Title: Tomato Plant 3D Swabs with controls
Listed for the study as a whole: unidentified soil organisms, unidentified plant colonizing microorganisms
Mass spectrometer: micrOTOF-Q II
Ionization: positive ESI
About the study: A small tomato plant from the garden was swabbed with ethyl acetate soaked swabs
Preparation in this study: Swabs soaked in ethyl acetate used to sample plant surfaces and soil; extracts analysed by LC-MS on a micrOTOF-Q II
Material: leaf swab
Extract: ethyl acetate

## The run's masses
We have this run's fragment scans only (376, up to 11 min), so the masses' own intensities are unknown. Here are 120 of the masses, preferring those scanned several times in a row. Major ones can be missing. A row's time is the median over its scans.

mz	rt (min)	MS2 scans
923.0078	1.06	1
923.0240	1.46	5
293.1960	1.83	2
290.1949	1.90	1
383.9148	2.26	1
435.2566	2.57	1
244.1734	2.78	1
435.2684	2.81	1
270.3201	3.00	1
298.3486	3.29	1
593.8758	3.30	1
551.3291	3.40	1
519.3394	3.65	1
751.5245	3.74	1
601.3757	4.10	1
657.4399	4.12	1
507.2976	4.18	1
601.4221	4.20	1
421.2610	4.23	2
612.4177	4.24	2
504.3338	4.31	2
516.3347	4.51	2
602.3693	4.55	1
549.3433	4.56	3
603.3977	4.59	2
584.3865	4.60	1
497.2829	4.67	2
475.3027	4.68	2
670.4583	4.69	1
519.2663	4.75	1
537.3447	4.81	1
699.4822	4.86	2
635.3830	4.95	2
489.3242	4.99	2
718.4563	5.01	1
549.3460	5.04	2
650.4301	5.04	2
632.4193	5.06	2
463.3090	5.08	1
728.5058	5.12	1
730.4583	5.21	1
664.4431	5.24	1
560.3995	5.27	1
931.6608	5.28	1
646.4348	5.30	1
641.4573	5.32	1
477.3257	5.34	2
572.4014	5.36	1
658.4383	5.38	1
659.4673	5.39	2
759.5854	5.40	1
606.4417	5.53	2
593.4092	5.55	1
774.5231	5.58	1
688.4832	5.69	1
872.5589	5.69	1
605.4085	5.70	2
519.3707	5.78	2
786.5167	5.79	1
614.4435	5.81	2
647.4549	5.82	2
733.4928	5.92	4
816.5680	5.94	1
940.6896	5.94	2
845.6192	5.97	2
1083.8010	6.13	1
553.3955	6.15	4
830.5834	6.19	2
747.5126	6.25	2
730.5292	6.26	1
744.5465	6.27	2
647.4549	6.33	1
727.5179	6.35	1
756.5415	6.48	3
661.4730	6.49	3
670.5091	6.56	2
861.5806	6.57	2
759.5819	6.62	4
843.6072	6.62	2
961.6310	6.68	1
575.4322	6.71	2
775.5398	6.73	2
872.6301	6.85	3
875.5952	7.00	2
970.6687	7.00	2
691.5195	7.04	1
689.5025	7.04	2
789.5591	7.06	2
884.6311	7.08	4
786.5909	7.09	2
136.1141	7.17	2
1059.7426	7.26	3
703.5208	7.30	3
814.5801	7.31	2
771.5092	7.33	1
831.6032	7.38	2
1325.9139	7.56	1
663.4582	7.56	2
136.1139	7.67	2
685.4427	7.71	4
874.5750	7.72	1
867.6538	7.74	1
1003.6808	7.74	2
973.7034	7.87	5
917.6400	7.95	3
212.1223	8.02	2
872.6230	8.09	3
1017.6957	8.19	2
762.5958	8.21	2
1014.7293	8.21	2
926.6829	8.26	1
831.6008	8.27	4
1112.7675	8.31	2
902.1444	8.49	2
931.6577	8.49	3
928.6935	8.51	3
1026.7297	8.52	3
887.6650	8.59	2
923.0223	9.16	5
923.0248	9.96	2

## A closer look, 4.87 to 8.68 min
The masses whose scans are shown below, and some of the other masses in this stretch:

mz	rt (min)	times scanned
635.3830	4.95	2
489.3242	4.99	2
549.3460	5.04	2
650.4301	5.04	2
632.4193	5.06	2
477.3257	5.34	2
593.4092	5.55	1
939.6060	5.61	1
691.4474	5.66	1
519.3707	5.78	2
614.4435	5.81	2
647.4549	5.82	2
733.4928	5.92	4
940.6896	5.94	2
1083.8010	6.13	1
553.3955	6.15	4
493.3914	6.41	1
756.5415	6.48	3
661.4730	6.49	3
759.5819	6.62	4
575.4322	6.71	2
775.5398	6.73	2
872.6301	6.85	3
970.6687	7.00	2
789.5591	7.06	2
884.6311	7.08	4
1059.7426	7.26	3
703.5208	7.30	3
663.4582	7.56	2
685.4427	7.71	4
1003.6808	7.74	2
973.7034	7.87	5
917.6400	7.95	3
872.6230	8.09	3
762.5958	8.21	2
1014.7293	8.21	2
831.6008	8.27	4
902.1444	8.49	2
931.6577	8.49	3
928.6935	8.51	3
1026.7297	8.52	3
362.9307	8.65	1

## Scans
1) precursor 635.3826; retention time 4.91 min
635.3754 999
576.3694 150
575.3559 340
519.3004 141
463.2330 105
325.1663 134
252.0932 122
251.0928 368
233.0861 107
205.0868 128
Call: Ion formula probably C33H56NaO10+. A better scan would help confirm this.

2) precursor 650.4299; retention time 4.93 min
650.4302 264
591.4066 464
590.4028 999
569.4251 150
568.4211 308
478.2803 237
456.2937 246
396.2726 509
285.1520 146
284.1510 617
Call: Likely formula C34H61NO9 ([M+Na]+, ion C34H61NNaO9+). Likely class: Carboxylic acids and derivatives.

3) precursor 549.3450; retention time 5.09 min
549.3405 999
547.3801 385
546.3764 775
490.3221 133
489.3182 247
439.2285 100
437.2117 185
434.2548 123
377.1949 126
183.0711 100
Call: The ion is C29H50NaO8+. A better scan would help confirm this.

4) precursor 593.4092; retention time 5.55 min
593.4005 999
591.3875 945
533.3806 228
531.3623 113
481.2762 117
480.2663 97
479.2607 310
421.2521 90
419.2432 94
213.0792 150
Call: Assigned product ions: 531.3623 C30H52NaO6+, 481.2762 C24H42NaO8+, 479.2607 C24H40NaO8+, 419.2432 C22H36NaO6+, 213.0792 C10H13O5+. Likely formula C32H58O8 ([M+Na]+, ion C32H58NaO8+).

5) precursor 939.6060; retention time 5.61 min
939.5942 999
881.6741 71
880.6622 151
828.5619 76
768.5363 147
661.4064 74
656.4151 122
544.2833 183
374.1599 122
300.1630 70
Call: Ion formula probably C56H84NaO10+. A better scan would help confirm this.
Candidates for C56H84O10 [M+Na]+, with the chance of each: CC(C)(C)c1cc(CCC(=O)OCC(CO)(COC(=O)CCc2cc(C(C)(C)C)c(O)c(C(C)(C)C)c2)COC(=O)CCc2cc(C(C)(C)C)c(O)c(C(C)(C)C)c2)cc(C(C)(C)C)c1O: 35%; none of these: 65%

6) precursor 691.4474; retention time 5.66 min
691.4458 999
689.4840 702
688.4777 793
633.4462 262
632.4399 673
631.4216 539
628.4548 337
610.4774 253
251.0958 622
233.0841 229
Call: Ion formula probably C37H64NaO10+.

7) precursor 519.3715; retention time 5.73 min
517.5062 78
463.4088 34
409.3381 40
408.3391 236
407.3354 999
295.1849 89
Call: Ion formula probably C29H52NaO6+. A better scan would help confirm this.

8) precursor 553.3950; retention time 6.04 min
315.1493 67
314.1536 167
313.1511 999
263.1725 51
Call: Ion formula probably C30H58NaO5S+. A better scan would help confirm this. Some main peaks are unassigned, so the spectrum may be mixed.

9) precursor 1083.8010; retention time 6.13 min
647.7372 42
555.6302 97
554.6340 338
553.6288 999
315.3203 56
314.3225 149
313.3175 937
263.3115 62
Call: Ion formula probably C60H116NaO10S2+. This ion alone may not settle the call. Some main peaks are unassigned, so the spectrum may be mixed.

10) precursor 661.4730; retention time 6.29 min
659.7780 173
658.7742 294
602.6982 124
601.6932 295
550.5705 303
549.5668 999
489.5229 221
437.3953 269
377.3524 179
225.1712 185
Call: Ion formula probably C37H66NaO8+. A better scan would help confirm this.

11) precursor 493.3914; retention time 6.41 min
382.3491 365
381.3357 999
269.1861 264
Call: Likely formula C28H54O5 ([M+Na]+, ion C28H54NaO5+). A better scan would help confirm this.
Candidates for C28H54O5 [M+Na]+, with the chance of each: 2-ethylhexyl 6-[6-(2-ethylhexoxy)-6-oxohexoxy]hexanoate, CCCCC(CC)COC(=O)CCCCCOCCCCCC(=O)OCC(CC)CCCC: 17%; none of these: 83%

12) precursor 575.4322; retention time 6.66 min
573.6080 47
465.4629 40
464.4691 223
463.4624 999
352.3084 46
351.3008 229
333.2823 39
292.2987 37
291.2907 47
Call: Ion formula probably C33H60NaO6+. A better scan would help confirm this.

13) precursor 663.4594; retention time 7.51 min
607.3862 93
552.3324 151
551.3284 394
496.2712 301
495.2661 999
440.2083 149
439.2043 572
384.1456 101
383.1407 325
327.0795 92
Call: Tentatively Tris(2,4-di-tert-butylphenyl)phosphate, CC(C)(C)c1ccc(OP(=O)(Oc2ccc(C(C)(C)C)cc2C(C)(C)C)Oc2ccc(C(C)(C)C)cc2C(C)(C)C)c(C(C)(C)C)c1 (C42H63O4P, [M+H]+). A better scan would help confirm this.
Candidates for C42H63O4P [M+H]+, with the chance of each: Tris(2,4-di-tert-butylphenyl)phosphate, CC(C)(C)c1ccc(OP(=O)(Oc2ccc(C(C)(C)C)cc2C(C)(C)C)Oc2ccc(C(C)(C)C)cc2C(C)(C)C)c(C(C)(C)C)c1: 67%; none of these: 33%

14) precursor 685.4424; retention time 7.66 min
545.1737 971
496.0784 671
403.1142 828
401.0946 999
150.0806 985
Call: Ion formula probably C42H63NaO4P+. This ion alone may not settle the call.

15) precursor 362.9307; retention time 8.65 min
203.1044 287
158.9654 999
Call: Reads as inorganic or metal-containing ion. A better scan would help confirm this.

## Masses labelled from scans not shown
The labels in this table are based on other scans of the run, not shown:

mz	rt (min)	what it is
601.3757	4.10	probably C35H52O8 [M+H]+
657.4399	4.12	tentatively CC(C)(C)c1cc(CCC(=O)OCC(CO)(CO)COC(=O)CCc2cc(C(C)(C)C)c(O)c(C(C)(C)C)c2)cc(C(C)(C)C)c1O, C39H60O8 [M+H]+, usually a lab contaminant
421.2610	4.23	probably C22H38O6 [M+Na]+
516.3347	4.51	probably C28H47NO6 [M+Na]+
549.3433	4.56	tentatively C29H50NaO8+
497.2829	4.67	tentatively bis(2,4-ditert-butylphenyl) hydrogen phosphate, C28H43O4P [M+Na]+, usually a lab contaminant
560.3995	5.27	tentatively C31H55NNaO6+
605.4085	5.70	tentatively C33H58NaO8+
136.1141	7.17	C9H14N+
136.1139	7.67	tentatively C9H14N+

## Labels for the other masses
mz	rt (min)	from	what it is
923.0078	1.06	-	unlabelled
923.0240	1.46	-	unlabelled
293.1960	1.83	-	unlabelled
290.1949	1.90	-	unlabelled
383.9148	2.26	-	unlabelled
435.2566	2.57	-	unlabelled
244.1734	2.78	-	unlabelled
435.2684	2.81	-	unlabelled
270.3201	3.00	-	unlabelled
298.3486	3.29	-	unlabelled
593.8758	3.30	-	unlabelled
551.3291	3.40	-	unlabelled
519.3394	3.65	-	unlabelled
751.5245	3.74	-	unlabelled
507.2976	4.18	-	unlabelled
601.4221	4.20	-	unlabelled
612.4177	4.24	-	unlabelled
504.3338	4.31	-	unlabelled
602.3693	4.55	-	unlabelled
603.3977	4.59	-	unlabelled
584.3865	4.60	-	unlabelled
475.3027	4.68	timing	probably [M+H]+ of the molecule that gives 497.2829 (C28H43O4P), usually a lab contaminant
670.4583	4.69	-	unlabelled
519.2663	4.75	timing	probably [M+2Na-H]+ of the molecule that gives 497.2829 (C28H43O4P), usually a lab contaminant
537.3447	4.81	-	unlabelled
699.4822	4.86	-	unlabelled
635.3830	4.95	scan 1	tentatively C33H56NaO10+
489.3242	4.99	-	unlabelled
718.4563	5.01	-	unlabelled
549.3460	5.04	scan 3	probably C29H50NaO8+
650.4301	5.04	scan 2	probably C34H61NO9 [M+Na]+
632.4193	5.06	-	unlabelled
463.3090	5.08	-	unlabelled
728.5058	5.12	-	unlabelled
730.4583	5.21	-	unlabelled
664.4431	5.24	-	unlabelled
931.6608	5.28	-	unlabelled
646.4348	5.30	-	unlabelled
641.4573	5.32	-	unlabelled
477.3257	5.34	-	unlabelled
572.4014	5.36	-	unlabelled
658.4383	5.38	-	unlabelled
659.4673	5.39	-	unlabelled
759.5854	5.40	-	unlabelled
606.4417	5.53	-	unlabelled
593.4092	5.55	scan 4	probably C32H58O8 [M+Na]+
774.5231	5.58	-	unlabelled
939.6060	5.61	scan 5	tentatively C56H84NaO10+
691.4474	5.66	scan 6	tentatively C37H64NaO10+
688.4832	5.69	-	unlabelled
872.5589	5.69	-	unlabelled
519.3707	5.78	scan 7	tentatively C29H52NaO6+
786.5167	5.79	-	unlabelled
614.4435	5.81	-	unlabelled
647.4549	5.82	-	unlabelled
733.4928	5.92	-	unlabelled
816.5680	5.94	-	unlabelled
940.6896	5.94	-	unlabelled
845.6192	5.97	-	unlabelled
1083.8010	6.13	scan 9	tentatively C60H116NaO10S2+ (the spectrum may be mixed)
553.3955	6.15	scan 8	tentatively C30H58NaO5S+ (the spectrum may be mixed)
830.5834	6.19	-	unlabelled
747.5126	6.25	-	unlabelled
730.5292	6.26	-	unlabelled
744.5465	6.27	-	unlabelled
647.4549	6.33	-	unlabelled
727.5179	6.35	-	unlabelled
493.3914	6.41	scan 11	probably C28H54O5 [M+Na]+
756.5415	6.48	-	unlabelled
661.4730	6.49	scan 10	tentatively C37H66NaO8+
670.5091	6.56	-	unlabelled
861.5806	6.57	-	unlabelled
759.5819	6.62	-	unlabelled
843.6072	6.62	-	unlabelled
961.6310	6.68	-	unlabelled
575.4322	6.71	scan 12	tentatively C33H60NaO6+
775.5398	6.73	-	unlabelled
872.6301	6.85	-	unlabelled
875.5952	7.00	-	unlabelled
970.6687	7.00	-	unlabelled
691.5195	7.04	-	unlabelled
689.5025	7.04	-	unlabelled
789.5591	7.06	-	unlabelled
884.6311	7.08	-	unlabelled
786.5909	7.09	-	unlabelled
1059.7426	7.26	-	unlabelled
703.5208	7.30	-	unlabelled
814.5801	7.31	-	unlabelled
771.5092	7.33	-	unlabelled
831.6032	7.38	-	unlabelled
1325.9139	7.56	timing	probably [2M+H]+ of the molecule that gives 663.4582 (tentatively Tris(2,4-di-tert-butylphenyl)phosphate), usually a lab contaminant
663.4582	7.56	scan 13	tentatively Tris(2,4-di-tert-butylphenyl)phosphate, C42H63O4P [M+H]+, usually a lab contaminant
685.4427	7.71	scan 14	tentatively C42H63NaO4P+
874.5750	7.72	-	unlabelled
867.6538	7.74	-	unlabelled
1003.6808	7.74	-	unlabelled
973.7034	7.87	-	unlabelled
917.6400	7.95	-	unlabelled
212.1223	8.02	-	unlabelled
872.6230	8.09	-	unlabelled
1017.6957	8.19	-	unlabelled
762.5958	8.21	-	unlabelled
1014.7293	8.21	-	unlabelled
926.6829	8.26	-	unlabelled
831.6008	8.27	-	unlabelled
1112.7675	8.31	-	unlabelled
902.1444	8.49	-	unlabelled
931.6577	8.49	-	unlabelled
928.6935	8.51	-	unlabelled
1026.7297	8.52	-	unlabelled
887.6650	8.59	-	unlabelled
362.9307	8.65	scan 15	probably an inorganic or metal-containing ion
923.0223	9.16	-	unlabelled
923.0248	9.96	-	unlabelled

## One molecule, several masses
- At 4.67 min, 3 masses probably come from one molecule, tentatively bis(2,4-ditert-butylphenyl) hydrogen phosphate (C28H43O4P), usually a lab contaminant: 497.2829 [M+Na]+, 475.3027 [M+H]+ and 519.2663 [M+2Na-H]+.
- At 7.56 min, 2 masses probably come from one molecule, tentatively Tris(2,4-di-tert-butylphenyl)phosphate (C42H63O4P), usually a lab contaminant: 663.4582 [M+H]+ and 1325.9139 [2M+H]+.